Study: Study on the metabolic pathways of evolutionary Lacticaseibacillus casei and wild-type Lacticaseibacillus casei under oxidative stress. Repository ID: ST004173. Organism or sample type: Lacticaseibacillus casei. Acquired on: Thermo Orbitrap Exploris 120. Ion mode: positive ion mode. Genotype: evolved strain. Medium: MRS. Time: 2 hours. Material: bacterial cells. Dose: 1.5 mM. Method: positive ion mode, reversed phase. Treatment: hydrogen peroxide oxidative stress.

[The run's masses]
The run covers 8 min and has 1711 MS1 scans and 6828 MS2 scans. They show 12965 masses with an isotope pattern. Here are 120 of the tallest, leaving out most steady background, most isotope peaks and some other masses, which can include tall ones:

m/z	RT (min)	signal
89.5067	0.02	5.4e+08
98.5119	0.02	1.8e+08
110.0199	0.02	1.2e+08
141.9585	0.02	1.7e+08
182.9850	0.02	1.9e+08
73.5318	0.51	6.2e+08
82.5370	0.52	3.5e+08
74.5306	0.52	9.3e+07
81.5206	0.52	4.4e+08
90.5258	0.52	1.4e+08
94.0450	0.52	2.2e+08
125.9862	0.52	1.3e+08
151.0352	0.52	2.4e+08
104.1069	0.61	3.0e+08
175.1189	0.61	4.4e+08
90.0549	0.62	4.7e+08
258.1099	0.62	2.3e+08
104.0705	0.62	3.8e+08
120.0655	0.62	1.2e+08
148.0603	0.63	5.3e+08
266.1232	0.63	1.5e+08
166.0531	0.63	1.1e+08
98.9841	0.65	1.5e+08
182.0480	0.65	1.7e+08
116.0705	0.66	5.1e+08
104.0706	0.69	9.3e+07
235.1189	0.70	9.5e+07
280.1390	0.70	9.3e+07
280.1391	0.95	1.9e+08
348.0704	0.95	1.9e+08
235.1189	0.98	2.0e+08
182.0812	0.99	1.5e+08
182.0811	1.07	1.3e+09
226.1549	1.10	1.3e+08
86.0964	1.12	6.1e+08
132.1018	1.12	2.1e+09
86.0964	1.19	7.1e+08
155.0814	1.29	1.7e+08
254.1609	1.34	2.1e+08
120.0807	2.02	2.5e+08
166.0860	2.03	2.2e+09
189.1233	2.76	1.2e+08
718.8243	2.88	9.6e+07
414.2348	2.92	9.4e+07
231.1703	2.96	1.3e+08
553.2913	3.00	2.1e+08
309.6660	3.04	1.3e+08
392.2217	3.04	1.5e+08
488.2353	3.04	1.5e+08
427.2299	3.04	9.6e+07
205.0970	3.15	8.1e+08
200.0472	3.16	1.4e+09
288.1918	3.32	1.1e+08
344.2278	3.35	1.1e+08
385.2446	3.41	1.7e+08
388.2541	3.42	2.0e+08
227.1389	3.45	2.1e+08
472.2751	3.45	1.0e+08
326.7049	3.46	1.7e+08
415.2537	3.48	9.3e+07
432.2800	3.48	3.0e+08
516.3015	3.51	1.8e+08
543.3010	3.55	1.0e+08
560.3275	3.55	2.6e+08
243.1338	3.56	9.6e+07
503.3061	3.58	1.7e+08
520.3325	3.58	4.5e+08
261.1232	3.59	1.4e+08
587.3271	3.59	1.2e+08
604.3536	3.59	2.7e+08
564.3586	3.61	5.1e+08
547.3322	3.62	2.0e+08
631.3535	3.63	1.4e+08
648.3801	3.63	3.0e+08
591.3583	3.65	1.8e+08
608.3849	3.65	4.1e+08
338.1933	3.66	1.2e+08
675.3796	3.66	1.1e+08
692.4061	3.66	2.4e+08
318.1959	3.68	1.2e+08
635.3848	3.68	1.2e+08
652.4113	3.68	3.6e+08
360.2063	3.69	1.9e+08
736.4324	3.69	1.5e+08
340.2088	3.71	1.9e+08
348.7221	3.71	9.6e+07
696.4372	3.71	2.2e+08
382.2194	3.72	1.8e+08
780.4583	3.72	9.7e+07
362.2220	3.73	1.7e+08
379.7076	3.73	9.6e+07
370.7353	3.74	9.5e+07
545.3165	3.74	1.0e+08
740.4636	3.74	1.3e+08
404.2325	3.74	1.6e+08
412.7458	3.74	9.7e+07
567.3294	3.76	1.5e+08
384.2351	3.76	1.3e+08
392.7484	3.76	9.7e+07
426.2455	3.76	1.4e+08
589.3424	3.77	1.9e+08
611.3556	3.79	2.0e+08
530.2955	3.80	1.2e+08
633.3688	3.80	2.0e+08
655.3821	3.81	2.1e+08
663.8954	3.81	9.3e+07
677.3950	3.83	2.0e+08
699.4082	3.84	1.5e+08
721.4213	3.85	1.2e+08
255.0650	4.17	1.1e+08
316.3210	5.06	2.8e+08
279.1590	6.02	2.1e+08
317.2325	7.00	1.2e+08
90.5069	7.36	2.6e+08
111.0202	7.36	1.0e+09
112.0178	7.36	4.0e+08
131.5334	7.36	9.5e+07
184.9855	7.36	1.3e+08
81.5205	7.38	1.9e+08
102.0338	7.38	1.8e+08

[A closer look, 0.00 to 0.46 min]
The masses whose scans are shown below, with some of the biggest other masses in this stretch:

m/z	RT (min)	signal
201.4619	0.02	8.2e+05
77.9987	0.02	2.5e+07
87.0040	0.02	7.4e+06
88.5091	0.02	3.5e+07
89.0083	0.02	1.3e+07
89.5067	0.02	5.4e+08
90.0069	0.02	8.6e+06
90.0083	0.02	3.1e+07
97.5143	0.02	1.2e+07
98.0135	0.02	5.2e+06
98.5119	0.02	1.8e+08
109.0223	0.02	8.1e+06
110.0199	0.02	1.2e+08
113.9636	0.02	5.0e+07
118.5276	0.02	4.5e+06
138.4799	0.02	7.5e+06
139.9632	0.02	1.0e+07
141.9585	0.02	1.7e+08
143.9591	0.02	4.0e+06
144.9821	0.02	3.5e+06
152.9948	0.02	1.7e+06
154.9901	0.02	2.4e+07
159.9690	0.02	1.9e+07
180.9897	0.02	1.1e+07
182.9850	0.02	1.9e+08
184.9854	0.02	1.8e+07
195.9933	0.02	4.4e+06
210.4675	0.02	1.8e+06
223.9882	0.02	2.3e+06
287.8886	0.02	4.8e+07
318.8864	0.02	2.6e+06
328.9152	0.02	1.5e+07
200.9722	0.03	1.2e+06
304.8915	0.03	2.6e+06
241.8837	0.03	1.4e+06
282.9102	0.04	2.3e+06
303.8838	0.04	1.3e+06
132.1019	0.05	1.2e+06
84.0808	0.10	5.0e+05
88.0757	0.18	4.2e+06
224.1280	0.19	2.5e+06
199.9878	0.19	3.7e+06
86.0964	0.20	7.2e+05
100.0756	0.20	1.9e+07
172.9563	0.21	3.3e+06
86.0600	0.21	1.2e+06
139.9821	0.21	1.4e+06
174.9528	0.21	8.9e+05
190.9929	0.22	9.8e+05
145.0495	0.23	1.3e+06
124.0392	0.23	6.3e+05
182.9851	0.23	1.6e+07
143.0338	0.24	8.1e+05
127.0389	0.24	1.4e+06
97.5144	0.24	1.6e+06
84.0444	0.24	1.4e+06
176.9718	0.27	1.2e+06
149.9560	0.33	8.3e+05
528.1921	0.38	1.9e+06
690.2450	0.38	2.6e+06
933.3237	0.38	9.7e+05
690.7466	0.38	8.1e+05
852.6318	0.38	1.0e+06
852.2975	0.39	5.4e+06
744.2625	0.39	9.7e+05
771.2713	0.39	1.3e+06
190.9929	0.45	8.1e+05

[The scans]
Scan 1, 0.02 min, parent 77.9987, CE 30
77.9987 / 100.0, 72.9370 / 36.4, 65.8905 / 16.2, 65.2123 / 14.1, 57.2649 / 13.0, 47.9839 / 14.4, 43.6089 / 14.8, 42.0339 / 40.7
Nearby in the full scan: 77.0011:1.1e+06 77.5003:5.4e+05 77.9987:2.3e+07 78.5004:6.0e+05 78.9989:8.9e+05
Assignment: Reads as inorganic or metal-containing ion. Estimated probability 0.65.

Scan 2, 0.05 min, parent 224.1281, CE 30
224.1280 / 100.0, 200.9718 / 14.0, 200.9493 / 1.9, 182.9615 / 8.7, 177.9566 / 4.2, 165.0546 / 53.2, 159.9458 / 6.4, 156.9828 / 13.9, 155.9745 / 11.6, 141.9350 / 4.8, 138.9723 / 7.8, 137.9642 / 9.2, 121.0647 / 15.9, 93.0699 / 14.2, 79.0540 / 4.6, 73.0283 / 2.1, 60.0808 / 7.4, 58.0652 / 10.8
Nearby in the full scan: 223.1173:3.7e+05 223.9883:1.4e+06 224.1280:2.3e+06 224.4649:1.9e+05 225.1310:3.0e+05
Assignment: Composition C12H18NO3+; not identified further. Estimated probability 1.00.
Peaks:
58.0652 = C3H8N+ (C9H10O3 lost)
60.0808 = C3H10N+ (C9H8O3 lost)
79.0540 = C6H7+ (C6H11NO3 lost)
93.0699 = C7H9+ (C5H9NO3 lost)
121.0647 = C8H9O+ (C4H9NO2 lost)
165.0546 = C9H9O3+ (C3H9N lost)
224.1280 = precursor

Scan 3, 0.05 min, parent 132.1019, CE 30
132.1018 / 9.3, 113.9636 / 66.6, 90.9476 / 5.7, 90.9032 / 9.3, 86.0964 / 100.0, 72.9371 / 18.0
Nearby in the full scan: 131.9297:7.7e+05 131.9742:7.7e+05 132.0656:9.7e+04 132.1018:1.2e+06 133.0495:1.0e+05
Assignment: Ion C6H14NO2+, likely [M+H]+ of C6H13NO2; structure open. Estimated probability 0.96. Likely class: Carboxylic acids and derivatives.
Ranked candidates for C6H13NO2 [M+H]+:
Leucine, CC(C)CC(N)C(=O)O: 28%
Isoleucine, CCC(C)C(N)C(=O)O: 12%
Norleucine, CCCCC(N)C(=O)O: 5%
something else: 55%
Peaks:
86.0964 = C5H12N+ (CH2O2 lost)
132.1018 = precursor

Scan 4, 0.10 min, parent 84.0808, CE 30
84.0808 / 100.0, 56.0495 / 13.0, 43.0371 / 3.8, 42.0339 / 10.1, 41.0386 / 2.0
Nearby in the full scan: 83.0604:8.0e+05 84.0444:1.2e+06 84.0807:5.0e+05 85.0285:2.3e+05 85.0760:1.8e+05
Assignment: Composition C5H10N+; not identified further. Estimated probability 0.99.
Ranked candidates:
Pentanenitrile, CCCCC#N as [M+H]+: 12%
piperidin-4-ol, OC1CCNCC1 as [M+H-H2O]+: 3%
something else: 85%
Peaks:
41.0386 = C3H5+ (C2H5N lost)
42.0339 = C2H4N+ (C3H6 lost)
56.0495 = C3H6N+ (C2H4 lost)
84.0808 = precursor

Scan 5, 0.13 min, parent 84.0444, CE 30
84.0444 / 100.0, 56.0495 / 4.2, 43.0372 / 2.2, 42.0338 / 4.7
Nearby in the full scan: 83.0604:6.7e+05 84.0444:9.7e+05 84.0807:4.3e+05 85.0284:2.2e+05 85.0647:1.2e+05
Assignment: Composition C4H6NO+; not identified further. Estimated probability 1.00.
Peaks:
42.0338 = C2H4N+ (C2H2O lost)
56.0495 = C3H6N+ (CO lost)
84.0444 = precursor

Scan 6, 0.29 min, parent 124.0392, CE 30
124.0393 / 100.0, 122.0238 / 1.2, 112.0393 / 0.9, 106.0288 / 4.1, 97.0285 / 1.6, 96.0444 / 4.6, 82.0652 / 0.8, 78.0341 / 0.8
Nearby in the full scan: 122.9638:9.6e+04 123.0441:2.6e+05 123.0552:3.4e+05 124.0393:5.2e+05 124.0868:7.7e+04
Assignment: Ion C6H6NO2+, likely [M+H]+ of C6H5NO2; structure open. Estimated probability 0.90.
Ranked candidates for C6H5NO2 [M+H]+:
Picolinic acid, O=C(O)c1ccccn1: 16%
nicotinic acid, O=C(O)c1cccnc1: 10%
5-iminocyclohex-3-ene-1,2-dione, N=C1C=CC(=O)C(=O)C1: 9%
5-iminocyclohex-2-ene-1,4-dione, N=C1CC(=O)C=CC1=O: 5%
something else: 60%
Peaks:
78.0341 = C5H4N+ (CH2O2 lost)
96.0444 = C5H6NO+ (CO lost)
97.0285 = C5H5O2+ (HCN lost)
106.0288 = C6H4NO+ (H2O lost)
124.0393 = precursor

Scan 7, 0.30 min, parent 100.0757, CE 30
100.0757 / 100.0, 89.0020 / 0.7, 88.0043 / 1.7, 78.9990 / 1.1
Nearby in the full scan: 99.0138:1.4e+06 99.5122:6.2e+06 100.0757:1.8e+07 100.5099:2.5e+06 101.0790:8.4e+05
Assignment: Tentative composition C5H10NO+.

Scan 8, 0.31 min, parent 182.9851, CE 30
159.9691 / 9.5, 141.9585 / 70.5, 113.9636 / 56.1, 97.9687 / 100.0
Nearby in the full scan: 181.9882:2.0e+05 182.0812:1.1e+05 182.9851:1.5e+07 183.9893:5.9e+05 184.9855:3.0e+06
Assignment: Reads as inorganic or metal-containing ion. Estimated probability 0.80.

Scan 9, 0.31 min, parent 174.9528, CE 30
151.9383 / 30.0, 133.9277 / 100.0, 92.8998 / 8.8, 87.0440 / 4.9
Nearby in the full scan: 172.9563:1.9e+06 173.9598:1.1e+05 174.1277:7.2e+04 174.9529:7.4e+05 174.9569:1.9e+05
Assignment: Reads as inorganic or metal-containing ion. Estimated probability 0.80.

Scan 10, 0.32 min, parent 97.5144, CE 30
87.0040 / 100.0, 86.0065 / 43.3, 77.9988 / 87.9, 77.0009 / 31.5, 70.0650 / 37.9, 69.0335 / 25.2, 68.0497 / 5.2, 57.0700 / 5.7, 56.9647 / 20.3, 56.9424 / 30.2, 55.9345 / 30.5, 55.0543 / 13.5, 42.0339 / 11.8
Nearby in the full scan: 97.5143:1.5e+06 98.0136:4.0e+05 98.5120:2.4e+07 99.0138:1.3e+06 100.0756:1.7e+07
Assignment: No confident formula. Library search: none. The spectrum may be mixed.

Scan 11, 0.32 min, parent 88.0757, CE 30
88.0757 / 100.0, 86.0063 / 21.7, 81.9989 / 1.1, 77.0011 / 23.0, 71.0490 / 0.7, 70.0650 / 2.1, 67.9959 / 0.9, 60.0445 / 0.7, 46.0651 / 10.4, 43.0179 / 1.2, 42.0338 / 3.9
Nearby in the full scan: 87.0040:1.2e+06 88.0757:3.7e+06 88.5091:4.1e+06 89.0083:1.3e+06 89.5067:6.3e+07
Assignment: Ion C4H10NO+, likely [M+H]+ of C4H9NO; structure open. The spectrum may be mixed.

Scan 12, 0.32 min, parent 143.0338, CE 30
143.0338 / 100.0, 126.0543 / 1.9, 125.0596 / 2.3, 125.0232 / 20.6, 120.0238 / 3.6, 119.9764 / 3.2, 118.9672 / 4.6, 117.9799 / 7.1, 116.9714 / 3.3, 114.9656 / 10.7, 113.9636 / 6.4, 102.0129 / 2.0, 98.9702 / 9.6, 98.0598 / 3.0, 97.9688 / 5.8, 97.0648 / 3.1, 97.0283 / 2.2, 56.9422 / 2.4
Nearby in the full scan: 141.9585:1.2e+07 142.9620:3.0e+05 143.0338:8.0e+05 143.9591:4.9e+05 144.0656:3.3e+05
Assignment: Ion C6H7O4+, likely [M+H]+ of C6H6O4; structure open. The spectrum may be mixed.

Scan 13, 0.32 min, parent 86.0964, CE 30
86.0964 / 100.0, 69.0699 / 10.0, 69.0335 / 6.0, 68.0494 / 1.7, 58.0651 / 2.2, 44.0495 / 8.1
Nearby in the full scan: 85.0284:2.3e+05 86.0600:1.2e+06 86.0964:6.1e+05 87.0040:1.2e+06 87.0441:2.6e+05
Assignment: Ion C5H12N+, likely [M+H]+ of C5H11N; structure open. Estimated probability 0.76. The spectrum may be mixed.
Peaks:
44.0495 = C2H6N+ (C3H6 lost)
58.0651 = C3H8N+ (C2H4 lost)
69.0699 = C5H9+ (NH3 lost)
86.0964 = precursor

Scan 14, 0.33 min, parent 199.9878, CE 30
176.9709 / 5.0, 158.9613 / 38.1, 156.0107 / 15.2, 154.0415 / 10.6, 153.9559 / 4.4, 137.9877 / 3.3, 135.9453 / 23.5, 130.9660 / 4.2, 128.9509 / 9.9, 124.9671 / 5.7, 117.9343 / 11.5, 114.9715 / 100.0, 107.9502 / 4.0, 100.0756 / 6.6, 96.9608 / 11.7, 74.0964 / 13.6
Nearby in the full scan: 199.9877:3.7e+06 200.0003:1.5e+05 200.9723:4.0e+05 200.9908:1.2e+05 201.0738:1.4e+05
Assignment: Reads as inorganic or metal-containing ion. Estimated probability 0.80.

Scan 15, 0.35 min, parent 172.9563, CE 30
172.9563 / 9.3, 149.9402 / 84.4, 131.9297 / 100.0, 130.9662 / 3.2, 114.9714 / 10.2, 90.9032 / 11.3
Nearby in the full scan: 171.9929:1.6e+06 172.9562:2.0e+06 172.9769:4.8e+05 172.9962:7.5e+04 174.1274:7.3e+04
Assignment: Reads as inorganic or metal-containing ion. Estimated probability 0.80.

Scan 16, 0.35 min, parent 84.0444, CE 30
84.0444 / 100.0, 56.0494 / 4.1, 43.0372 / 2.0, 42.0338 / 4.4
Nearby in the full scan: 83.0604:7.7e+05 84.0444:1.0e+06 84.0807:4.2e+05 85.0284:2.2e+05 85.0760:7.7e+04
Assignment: Composition C4H6NO+; not identified further. May be an in-source fragment. Estimated probability 1.00.
Peaks:
42.0338 = C2H4N+ (C2H2O lost)
56.0494 = C3H6N+ (CO lost)
84.0444 = precursor

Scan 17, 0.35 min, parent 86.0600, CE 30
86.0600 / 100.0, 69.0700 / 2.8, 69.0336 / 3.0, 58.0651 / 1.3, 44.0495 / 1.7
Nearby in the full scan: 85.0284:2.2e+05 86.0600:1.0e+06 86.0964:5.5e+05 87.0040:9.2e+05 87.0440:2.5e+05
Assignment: Ion C4H8NO+, likely [M+H]+ of C4H7NO; structure open. Estimated probability 0.98.
Peaks:
44.0495 = C2H6N+ (C2H2O lost)
58.0651 = C3H8N+ (CO lost)
69.0336 = C4H5O+ (NH3 lost)
86.0600 = precursor

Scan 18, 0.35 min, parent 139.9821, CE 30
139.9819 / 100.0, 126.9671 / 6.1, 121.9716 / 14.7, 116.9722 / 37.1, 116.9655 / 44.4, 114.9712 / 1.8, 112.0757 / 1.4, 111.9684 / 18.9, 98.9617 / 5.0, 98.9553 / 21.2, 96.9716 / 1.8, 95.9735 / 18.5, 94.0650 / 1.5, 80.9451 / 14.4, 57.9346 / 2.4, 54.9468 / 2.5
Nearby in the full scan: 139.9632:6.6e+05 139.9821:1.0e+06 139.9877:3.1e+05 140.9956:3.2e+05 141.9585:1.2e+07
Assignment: Reads as inorganic or metal-containing ion. Estimated probability 0.80. The spectrum may be mixed.

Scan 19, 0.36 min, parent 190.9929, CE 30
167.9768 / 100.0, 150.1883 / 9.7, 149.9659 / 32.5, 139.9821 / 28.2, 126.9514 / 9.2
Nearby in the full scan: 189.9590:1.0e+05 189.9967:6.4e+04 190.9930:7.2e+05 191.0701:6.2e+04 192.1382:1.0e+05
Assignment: Reads as inorganic or metal-containing ion. Estimated probability 0.65.

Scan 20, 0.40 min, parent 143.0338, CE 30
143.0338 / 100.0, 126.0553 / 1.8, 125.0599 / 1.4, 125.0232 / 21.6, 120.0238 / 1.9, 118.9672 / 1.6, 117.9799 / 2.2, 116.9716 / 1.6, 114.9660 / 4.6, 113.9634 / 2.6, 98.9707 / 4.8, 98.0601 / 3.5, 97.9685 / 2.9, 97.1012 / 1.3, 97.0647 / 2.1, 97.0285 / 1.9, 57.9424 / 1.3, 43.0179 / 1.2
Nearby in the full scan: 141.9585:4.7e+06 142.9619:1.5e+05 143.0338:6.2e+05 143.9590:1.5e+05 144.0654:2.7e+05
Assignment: Ion C6H7O4+, likely [M+H]+ of C6H6O4; structure open. Estimated probability 0.96.
Peaks:
43.0179 = C2H3O+ (C4H4O3 lost)
97.0285 = C5H5O2+ (CH2O2 lost)
125.0232 = C6H5O3+ (H2O lost)
143.0338 = precursor

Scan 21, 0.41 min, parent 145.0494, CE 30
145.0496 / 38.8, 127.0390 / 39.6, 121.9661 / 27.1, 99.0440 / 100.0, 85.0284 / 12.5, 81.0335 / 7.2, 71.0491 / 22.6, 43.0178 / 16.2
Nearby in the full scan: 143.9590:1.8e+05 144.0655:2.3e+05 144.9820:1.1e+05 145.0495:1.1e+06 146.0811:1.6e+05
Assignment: Composition C6H9O4+; not identified further. Estimated probability 1.00.
Peaks:
43.0178 = C2H3O+ (C4H6O3 lost)
71.0491 = C4H7O+ (C2H2O3 lost)
81.0335 = C5H5O+ (CH2O2 + H2O lost)
85.0284 = C4H5O2+ (C2H4O2 lost)
99.0440 = C5H7O2+ (CH2O2 lost)
127.0390 = C6H7O3+ (H2O lost)
145.0496 = precursor

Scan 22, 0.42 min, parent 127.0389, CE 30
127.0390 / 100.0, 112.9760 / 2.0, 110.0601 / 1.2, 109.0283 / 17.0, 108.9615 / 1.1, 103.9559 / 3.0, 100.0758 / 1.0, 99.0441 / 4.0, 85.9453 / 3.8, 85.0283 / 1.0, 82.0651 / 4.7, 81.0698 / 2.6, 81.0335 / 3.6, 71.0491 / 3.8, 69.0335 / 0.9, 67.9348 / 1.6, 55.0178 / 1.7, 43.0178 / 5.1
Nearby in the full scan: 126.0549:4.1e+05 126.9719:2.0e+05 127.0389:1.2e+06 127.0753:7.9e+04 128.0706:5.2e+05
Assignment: Composition C6H7O3+; not identified further. Estimated probability 1.00.
Peaks:
43.0178 = C2H3O+ (C4H4O2 lost)
55.0178 = C3H3O+ (C3H4O2 lost)
69.0335 = C4H5O+ (C2H2O2 lost)
71.0491 = C4H7O+ (C2O2 lost)
81.0335 = C5H5O+ (CH2O2 lost)
85.0283 = C4H5O2+ (C2H2O lost)
99.0441 = C5H7O2+ (CO lost)
109.0283 = C6H5O2+ (H2O lost)
127.0390 = precursor

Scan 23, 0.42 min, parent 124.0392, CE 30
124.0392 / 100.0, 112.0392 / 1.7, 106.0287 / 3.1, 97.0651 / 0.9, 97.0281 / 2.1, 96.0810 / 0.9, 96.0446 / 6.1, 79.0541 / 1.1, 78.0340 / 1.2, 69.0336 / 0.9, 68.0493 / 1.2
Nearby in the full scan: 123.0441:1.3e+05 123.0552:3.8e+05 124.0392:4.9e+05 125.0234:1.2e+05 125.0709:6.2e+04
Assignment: Ion C6H6NO2+, likely [M+H]+ of C6H5NO2; structure open. Estimated probability 0.90.
Peaks:
68.0493 = C4H6N+ (C2O2 lost)
69.0336 = C4H5O+ (C2HNO lost)
78.0340 = C5H4N+ (CH2O2 lost)
96.0446 = C5H6NO+ (CO lost)
97.0281 = C5H5O2+ (HCN lost)
106.0287 = C6H4NO+ (H2O lost)
124.0392 = precursor

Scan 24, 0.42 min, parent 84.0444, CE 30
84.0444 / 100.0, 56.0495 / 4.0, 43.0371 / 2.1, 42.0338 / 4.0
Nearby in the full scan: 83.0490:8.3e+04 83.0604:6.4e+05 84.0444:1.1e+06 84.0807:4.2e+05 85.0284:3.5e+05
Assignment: Composition C4H6NO+; not identified further. May be an in-source fragment. Estimated probability 1.00.
Peaks:
42.0338 = C2H4N+ (C2H2O lost)
56.0495 = C3H6N+ (CO lost)
84.0444 = precursor

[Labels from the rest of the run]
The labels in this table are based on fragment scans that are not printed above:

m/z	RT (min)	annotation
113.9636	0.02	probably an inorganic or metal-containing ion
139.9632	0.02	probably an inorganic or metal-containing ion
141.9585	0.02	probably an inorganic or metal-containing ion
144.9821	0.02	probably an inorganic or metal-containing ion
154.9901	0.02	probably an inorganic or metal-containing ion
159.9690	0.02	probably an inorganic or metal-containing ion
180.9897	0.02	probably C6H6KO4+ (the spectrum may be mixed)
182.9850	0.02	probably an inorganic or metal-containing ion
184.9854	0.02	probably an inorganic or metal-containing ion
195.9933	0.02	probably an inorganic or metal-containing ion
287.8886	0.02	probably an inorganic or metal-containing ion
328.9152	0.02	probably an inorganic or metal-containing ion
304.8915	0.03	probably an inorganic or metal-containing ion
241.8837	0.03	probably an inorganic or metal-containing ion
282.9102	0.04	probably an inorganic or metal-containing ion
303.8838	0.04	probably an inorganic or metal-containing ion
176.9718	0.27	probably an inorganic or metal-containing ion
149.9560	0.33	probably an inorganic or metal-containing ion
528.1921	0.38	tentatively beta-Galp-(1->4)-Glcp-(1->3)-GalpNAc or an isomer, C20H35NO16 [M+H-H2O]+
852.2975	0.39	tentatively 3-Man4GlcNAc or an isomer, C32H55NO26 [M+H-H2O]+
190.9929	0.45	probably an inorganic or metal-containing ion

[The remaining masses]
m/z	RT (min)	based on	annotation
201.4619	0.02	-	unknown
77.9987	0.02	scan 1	probably an inorganic or metal-containing ion
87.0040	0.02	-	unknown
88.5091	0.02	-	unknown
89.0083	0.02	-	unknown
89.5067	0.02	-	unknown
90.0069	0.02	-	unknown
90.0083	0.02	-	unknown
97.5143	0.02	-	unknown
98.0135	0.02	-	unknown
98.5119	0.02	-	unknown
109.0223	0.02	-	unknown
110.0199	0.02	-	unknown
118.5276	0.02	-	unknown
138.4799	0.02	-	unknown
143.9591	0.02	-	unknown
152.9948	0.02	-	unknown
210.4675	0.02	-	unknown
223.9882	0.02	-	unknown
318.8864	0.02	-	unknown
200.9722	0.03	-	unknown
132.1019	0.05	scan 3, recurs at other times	probably C6H13NO2 [M+H]+ (perhaps background, or a peak's tail)
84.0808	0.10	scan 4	C5H10N+
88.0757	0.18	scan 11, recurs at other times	probably C4H9NO [M+H]+ (the spectrum may be mixed) (perhaps background, or a peak's tail)
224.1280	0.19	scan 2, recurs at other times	C12H18NO3+ (perhaps background, or a peak's tail)
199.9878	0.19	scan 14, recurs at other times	probably an inorganic or metal-containing ion (perhaps background, or a peak's tail)
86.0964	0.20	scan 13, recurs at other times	probably C5H11N [M+H]+ (the spectrum may be mixed) (perhaps background, or a peak's tail)
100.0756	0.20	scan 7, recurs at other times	tentatively C5H10NO+ (perhaps background, or a peak's tail)
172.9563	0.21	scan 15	probably an inorganic or metal-containing ion
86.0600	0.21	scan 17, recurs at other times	probably C4H7NO [M+H]+ (perhaps background, or a peak's tail)
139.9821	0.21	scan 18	probably an inorganic or metal-containing ion
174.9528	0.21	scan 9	probably an inorganic or metal-containing ion
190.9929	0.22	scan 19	probably an inorganic or metal-containing ion
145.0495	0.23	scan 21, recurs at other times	C6H9O4+ (perhaps background, or a peak's tail)
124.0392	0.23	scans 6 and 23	probably C6H5NO2 [M+H]+
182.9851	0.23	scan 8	probably an inorganic or metal-containing ion
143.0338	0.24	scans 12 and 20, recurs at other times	probably C6H6O4 [M+H]+ (the spectrum may be mixed) (perhaps background, or a peak's tail)
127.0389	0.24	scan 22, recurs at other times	C6H7O3+ (perhaps background, or a peak's tail)
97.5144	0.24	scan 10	unknown
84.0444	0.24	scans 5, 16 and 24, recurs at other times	C4H6NO+ (perhaps background, or a peak's tail)
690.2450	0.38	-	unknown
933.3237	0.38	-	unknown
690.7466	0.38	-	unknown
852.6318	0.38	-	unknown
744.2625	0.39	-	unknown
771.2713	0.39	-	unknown